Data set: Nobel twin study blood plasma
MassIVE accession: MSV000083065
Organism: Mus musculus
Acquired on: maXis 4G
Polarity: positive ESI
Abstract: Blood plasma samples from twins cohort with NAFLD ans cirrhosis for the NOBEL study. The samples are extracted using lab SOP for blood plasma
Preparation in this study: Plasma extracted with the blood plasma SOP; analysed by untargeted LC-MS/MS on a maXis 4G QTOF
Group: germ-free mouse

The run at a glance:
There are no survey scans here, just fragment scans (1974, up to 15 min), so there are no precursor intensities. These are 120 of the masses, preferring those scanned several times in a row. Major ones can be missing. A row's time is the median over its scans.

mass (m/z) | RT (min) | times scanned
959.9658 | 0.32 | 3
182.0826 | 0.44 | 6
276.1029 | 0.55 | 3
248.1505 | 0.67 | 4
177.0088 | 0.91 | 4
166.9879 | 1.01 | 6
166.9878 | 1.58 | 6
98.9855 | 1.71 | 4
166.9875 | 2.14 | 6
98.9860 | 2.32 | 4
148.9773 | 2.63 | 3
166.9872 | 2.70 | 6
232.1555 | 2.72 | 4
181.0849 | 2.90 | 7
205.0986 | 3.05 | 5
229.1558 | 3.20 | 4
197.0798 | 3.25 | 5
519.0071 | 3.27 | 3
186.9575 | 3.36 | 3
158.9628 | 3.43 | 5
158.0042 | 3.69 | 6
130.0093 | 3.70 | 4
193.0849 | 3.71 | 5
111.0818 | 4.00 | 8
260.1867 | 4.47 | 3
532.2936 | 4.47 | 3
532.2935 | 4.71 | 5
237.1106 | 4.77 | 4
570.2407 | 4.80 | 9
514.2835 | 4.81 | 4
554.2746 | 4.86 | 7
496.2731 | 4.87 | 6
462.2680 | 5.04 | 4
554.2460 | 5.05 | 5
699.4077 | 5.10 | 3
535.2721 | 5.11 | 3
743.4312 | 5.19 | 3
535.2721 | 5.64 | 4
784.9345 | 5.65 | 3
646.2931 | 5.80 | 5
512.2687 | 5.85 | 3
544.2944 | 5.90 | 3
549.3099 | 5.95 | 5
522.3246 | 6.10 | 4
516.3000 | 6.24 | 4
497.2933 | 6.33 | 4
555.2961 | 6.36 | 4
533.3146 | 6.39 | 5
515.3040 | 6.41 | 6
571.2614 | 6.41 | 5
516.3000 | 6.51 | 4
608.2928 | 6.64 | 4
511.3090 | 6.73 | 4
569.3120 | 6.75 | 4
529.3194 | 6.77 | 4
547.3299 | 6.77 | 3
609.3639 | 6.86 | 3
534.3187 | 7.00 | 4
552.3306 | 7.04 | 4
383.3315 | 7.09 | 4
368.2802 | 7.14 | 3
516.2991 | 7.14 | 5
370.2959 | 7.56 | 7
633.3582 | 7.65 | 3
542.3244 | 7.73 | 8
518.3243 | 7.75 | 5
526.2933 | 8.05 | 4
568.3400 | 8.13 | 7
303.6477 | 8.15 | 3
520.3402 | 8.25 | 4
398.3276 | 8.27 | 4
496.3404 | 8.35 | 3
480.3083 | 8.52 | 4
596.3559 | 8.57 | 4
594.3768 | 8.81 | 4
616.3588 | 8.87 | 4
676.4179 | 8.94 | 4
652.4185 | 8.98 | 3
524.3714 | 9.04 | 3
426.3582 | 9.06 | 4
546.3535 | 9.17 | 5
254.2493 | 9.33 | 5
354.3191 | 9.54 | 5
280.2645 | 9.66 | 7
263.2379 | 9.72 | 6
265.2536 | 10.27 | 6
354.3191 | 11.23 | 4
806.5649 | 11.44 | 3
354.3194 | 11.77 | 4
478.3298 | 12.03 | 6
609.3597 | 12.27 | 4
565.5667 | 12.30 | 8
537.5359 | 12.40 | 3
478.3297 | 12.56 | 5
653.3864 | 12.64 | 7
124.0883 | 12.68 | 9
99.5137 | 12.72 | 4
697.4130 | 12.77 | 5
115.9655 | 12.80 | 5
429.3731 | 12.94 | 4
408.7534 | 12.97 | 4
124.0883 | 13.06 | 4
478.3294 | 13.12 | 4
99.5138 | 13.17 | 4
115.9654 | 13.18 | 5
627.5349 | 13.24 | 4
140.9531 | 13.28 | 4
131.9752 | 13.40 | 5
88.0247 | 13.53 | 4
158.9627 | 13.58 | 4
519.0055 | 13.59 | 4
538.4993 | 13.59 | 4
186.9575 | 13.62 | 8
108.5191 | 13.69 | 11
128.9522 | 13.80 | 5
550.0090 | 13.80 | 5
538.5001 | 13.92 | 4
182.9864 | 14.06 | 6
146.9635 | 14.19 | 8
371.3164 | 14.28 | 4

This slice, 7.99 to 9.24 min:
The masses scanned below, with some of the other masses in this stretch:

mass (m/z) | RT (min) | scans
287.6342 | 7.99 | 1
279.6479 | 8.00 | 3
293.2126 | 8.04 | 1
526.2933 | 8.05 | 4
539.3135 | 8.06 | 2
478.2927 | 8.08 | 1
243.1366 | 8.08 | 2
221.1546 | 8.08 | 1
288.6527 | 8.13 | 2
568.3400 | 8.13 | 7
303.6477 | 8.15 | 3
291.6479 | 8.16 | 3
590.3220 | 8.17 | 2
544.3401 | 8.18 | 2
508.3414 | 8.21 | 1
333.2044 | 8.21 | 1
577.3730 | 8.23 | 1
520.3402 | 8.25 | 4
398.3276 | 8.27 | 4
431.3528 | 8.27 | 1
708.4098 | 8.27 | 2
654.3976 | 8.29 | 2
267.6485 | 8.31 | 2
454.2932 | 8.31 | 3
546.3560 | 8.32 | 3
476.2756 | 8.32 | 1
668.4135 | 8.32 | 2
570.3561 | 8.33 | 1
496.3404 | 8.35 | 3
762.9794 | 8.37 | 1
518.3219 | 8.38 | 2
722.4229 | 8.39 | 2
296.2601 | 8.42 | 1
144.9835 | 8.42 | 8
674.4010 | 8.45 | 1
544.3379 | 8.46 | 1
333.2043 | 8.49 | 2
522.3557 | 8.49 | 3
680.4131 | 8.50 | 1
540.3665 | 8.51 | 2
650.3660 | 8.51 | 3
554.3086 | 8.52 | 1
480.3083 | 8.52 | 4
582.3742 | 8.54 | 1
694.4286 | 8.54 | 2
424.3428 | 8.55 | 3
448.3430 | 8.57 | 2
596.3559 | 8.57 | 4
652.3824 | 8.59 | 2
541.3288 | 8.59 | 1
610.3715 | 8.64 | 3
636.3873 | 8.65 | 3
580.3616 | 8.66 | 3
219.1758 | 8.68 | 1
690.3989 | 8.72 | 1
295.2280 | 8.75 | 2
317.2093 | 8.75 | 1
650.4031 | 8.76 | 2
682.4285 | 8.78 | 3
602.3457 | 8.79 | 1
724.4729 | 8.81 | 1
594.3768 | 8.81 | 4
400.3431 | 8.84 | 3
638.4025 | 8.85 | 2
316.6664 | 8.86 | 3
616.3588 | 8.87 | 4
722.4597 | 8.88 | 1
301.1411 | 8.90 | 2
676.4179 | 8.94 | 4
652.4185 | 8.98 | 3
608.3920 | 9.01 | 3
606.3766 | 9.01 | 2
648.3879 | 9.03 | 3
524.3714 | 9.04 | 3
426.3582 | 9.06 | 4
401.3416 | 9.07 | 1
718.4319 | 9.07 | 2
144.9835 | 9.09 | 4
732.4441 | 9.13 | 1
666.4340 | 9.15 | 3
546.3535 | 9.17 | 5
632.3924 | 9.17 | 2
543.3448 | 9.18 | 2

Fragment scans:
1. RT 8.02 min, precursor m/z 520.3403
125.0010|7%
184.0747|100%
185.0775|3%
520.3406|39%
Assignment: Probably LPC 18:2, C26H50NO7P, as [M+H]+. Confidence 0.84.

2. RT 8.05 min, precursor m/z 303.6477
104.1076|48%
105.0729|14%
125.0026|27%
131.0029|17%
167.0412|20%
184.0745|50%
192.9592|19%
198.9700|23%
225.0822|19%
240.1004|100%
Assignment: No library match. No formula scored well.

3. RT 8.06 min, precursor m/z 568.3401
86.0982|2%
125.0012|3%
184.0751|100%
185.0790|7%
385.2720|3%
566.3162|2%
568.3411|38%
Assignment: Probably LPC 22:6, C30H50NO7P, as [M+H]+. Confidence 0.84.

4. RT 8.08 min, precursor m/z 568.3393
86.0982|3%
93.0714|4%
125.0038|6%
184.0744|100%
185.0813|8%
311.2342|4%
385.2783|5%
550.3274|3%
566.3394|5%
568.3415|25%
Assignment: Probably LPC 22:6, C30H50NO7P, as [M+H]+. Confidence 0.77.

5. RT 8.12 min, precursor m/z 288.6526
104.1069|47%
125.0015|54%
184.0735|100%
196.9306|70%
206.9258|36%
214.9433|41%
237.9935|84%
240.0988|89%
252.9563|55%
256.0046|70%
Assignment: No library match. No formula scored well.

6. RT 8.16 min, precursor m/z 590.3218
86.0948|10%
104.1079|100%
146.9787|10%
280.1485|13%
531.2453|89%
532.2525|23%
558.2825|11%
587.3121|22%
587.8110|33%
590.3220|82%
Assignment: Appears at about the same time as scan 3, and the two masses fit one molecule, C30H50NO7P, as [M+H]+ there and [M+Na]+ here. The ion is then C30H50NNaO7P+.

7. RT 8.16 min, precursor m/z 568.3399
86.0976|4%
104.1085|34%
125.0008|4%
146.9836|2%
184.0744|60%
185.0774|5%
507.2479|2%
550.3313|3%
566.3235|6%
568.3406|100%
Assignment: Probably LPC 22:6, C30H50NO7P, as [M+H]+. Confidence 0.86.

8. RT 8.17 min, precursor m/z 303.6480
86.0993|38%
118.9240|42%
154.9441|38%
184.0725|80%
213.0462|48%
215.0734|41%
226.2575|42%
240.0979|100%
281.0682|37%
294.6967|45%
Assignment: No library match. No formula scored well.

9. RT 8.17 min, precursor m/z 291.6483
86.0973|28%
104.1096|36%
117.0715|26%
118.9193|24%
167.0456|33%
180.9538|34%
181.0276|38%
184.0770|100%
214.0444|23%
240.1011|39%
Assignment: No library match. No formula scored well. Fragments with one fitting formula: 86.0973 C5H12N+. Often a marker: 86.0973 (leucine or isoleucine immonium); isomers are possible.

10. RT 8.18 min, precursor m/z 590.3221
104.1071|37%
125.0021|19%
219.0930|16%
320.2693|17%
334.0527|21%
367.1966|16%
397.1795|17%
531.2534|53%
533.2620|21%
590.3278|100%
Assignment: Comes out with scan 3, and the two masses fit one molecule, C30H50NO7P, as [M+H]+ there and [M+Na]+ here. That would make the ion C30H50NNaO7P+.

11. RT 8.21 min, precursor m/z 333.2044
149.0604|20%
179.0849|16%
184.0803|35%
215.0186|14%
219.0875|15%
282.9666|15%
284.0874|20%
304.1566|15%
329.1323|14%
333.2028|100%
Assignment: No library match. No formula scored well.

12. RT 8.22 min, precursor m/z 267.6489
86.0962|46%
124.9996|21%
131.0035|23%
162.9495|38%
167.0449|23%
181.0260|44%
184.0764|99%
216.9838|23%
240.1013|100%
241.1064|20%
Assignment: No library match. No formula scored well.

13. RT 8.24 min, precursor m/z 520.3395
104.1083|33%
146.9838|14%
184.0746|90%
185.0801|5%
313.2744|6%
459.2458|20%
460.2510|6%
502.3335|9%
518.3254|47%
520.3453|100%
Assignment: A weak lead: LPC 18:2, C26H50NO7P, [M+H]+. Confidence 0.51.

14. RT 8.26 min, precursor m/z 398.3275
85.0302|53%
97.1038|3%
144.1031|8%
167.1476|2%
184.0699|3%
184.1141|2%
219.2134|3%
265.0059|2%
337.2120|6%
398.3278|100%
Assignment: Ion formula C23H44NO4+; adduct and structure open.

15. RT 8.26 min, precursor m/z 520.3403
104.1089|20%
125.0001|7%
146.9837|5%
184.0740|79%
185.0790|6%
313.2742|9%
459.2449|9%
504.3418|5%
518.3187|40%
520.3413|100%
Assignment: A weak lead: LPC 18:2, C26H50NO7P, [M+H]+. A better scan would help confirm this. Confidence 0.54.

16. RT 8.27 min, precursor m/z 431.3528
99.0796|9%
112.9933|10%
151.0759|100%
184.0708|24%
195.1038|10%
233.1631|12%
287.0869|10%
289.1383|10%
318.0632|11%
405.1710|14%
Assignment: Ion formula probably C28H47O3+. Confidence 0.80.

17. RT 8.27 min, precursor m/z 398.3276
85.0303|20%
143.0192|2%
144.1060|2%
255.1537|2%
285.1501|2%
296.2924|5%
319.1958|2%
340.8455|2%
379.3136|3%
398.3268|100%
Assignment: Ion formula C23H44NO4+; adduct and structure open. A better scan would help confirm this.

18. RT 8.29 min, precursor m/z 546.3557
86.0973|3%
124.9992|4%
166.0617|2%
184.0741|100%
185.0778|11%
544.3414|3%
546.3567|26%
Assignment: Probably LPC 20:3, C28H52NO7P, as [M+H]+. Confidence 0.70.

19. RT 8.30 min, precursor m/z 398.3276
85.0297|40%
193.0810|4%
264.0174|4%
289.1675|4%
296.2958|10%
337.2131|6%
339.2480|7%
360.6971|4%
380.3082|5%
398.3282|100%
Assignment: Ion formula probably C23H44NO4+. Confidence 0.83.

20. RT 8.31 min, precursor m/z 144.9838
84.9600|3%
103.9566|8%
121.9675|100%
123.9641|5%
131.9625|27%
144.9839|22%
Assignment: Ion formula probably C5H2N2NaS+. This spectrum alone may not be enough to confirm it. Some main peaks are unassigned, so the spectrum may be mixed.

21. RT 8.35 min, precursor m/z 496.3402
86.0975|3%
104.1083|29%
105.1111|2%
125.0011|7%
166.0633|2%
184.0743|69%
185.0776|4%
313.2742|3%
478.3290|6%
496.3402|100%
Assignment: Fragments are those of a lysophosphatidylcholine. Mass fits LPC 16:0, C24H50NO7P, as [M+H]+. Branching and the place of the chain on the backbone are not determined.

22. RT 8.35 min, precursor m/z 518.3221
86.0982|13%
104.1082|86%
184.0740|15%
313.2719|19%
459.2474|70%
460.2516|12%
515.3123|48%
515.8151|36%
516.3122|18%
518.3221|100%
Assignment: Comes out with scan 21, and together they fit one molecule, C24H50NO7P, as [M+H]+ there and [M+Na]+ here. Probably LPC 16:0, C24H50NO7P, as [M+Na]+.

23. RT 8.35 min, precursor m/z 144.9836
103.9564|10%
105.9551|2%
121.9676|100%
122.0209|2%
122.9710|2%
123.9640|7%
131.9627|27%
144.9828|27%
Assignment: Ion formula probably C5H2N2NaS+. This spectrum alone may not be enough to confirm it. Some main peaks are unassigned, so the spectrum may be mixed.

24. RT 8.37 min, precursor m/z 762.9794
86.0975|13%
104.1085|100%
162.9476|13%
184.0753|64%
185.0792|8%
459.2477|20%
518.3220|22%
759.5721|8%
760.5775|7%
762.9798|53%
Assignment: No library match. No formula scored well. Fragments with one fitting formula: 104.1085 C5H14NO+, 86.0975 C5H12N+. Often a marker: 104.1085 (choline); isomers are possible.

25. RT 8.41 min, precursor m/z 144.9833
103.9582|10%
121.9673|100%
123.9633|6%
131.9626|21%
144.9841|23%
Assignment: Ion formula probably C5H2N2NaS+. This spectrum alone may not be enough to confirm it. Some main peaks are unassigned, so the spectrum may be mixed.

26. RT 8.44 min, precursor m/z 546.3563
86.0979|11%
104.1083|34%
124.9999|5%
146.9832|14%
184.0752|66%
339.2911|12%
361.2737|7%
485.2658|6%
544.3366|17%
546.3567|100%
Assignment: Probably LPC 20:3, C28H52NO7P, as [M+H]+. Confidence 0.78.

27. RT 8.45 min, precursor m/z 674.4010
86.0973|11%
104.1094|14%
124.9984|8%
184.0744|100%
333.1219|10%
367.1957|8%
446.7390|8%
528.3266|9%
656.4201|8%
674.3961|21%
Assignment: A weak lead: PC 26:4;O2, C34H60NO10P, [M+H]+. Confidence 0.58.

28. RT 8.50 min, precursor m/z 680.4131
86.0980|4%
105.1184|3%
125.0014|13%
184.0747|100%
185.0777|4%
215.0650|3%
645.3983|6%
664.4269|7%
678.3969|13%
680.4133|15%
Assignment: Ion formula probably C33H63NO11P+. Confidence 0.59.

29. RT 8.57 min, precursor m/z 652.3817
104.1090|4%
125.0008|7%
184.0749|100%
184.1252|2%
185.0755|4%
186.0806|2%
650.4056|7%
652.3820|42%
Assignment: Ion formula probably C31H59NO11P+.

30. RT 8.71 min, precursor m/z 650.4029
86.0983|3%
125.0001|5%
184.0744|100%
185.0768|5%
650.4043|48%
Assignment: [M]+ of PC 24:2;O2, C32H61NO10P. Confidence 0.92.

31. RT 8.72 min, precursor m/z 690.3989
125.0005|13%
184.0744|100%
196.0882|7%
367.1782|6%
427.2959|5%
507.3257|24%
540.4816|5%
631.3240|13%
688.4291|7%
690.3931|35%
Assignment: A weak lead: PC 26:4;O3, C34H60NO11P, [M+H]+. Confidence 0.58.

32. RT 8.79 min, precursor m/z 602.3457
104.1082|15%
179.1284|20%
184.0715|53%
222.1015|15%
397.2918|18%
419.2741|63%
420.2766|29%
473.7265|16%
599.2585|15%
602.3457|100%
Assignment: A weak lead: PC 22:4;O, C30H52NO9P, [M+H]+.

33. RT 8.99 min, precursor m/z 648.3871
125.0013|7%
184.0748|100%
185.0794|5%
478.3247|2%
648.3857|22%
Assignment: A weak lead: PC 24:3;O2, C32H58NO10P, [M+H]+. Confidence 0.55.

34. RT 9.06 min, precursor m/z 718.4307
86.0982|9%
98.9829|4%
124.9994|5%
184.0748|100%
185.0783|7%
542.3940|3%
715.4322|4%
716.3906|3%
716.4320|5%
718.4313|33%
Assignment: Probably PC 28:4;O3, C36H64NO11P, as [M+H]+. Confidence 0.75.

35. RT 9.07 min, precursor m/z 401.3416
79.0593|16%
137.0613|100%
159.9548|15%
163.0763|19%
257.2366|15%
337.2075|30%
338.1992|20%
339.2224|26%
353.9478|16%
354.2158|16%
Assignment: Ion formula probably C27H45O2+. Some main peaks are unassigned, so the spectrum may be mixed.

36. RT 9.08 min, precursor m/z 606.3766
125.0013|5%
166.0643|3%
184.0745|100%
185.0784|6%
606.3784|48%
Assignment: Ion formula probably C30H57NO9P+. Confidence 0.72.

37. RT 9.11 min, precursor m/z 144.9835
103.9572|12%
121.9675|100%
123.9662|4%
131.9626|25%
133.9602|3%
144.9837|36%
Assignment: Ion formula probably C5H2N2NaS+. This spectrum alone may not be enough to confirm it. Some main peaks are unassigned, so the spectrum may be mixed.

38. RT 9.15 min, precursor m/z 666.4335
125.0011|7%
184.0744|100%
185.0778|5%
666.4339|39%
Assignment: Probably PC 25:1;O2, C33H64NO10P, as [M+H]+. Confidence 0.83.

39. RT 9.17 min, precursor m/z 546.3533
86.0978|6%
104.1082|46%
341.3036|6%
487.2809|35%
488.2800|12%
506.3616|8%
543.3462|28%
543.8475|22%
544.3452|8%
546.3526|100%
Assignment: A weak lead: LPC 18:0, C26H54NO7P, [M+Na]+. Confidence 0.53.

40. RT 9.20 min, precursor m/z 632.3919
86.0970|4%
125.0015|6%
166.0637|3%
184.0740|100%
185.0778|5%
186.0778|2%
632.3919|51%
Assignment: A weak lead: PC 24:3;O, C32H58NO9P, [M+H]+. Confidence 0.80.

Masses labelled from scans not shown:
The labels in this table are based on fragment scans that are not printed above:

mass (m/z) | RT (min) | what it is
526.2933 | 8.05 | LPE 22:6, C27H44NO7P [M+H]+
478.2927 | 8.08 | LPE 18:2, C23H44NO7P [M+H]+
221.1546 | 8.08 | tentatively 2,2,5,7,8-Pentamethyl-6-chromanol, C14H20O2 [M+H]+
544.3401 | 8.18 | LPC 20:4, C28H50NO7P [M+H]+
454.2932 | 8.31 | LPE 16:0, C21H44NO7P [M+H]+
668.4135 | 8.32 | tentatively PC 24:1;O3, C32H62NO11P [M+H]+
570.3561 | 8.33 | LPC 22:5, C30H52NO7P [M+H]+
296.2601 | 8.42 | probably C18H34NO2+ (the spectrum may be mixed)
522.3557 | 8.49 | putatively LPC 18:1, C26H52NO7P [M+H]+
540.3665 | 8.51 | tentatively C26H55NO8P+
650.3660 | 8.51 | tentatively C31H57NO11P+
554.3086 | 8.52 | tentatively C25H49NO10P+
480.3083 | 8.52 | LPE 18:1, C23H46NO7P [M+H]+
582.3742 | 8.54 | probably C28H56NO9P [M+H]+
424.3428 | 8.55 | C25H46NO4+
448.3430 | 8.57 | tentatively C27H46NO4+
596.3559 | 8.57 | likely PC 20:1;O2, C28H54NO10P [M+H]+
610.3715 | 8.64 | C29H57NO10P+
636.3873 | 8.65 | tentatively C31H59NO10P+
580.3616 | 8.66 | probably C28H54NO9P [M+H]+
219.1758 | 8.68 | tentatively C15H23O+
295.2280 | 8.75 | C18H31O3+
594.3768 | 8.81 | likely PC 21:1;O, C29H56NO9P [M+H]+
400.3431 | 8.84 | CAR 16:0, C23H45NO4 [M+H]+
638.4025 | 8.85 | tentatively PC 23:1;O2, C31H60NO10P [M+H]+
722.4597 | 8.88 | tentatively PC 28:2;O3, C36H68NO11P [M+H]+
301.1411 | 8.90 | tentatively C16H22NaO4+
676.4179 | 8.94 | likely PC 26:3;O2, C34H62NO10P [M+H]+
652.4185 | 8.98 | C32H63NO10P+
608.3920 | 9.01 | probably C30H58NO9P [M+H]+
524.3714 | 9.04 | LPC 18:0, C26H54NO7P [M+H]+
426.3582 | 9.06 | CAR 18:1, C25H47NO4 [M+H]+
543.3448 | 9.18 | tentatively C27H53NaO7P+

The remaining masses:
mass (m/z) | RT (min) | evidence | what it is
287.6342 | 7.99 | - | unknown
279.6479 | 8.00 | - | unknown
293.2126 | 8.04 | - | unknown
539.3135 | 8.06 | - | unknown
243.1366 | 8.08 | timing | probably [M+Na]+ of the molecule that gives 221.1546 (tentatively 2,2,5,7,8-Pentamethyl-6-chromanol)
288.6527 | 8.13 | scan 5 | unknown
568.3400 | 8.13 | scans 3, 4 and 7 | likely LPC 22:6, C30H50NO7P [M+H]+
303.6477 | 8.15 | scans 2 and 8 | unknown
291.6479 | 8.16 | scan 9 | unknown
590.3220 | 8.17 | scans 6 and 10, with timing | probably [M+Na]+ of the molecule that gives 568.3400 (likely LPC 22:6)
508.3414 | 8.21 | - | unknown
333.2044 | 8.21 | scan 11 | unknown
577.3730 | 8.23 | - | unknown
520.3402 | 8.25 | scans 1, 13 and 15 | likely LPC 18:2, C26H50NO7P [M+H]+
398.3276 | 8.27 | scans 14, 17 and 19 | probably C23H44NO4+
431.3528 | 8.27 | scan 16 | tentatively C28H47O3+
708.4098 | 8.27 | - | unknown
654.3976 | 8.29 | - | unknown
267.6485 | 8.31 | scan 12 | unknown
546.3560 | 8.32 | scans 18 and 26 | likely LPC 20:3, C28H52NO7P [M+H]+
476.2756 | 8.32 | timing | probably [M+Na]+ of the molecule that gives 454.2932 (LPE 16:0)
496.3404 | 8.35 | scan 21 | LPC 16:0, C24H50NO7P [M+H]+
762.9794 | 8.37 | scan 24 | unknown
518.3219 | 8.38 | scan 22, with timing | probably [M+Na]+ of the molecule that gives 496.3404 (LPC 16:0)
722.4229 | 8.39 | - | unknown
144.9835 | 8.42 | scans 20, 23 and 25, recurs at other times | tentatively C5H2N2NaS+ (the spectrum may be mixed) (perhaps background, or a peak's tail)
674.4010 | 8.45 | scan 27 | tentatively PC 26:4;O2, C34H60NO10P [M+H]+
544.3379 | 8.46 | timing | probably [M+Na]+ of the molecule that gives 522.3557 (putatively LPC 18:1)
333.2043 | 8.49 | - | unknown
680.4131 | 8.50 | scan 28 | tentatively C33H63NO11P+
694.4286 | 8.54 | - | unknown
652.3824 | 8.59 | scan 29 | tentatively C31H59NO11P+
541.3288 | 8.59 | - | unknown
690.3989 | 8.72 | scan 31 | tentatively PC 26:4;O3, C34H60NO11P [M+H]+
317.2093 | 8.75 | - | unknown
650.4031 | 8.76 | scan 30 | PC 24:2;O2, C32H61NO10P [M]+
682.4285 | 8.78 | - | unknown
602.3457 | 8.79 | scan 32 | tentatively PC 22:4;O, C30H52NO9P [M+H]+
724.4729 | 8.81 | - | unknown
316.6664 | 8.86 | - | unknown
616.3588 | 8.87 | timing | probably [M+Na]+ of the molecule that gives 594.3768 (likely PC 21:1;O)
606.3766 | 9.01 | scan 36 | tentatively C30H57NO9P+
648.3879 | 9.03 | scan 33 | tentatively PC 24:3;O2, C32H58NO10P [M+H]+
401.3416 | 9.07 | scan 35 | tentatively C27H45O2+ (the spectrum may be mixed)
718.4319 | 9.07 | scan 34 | likely PC 28:4;O3, C36H64NO11P [M+H]+
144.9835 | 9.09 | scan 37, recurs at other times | tentatively C5H2N2NaS+ (the spectrum may be mixed) (perhaps background, or a peak's tail)
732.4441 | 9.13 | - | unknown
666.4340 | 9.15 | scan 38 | likely PC 25:1;O2, C33H64NO10P [M+H]+
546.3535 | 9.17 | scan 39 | tentatively LPC 18:0, C26H54NO7P [M+Na]+
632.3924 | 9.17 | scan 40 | tentatively PC 24:3;O, C32H58NO9P [M+H]+

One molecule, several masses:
- At 8.08 min, 2 masses probably come from one molecule, tentatively 2,2,5,7,8-Pentamethyl-6-chromanol (C14H20O2): 221.1546 [M+H]+ and 243.1366 [M+Na]+.
- At 8.13 min, 2 masses probably come from one molecule, likely LPC 22:6 (C30H50NO7P): 568.3400 [M+H]+ and 590.3220 [M+Na]+.
- At 8.31 min, 2 masses probably come from one molecule, LPE 16:0 (C21H44NO7P): 454.2932 [M+H]+ and 476.2756 [M+Na]+.
- At 8.35 min, 2 masses probably come from one molecule, LPC 16:0 (C24H50NO7P): 496.3404 [M+H]+ and 518.3219 [M+Na]+.
- At 8.49 min, 2 masses probably come from one molecule, putatively LPC 18:1 (C26H52NO7P): 522.3557 [M+H]+ and 544.3379 [M+Na]+.
- At 8.81 min, 2 masses probably come from one molecule, likely PC 21:1;O (C29H56NO9P): 594.3768 [M+H]+ and 616.3588 [M+Na]+.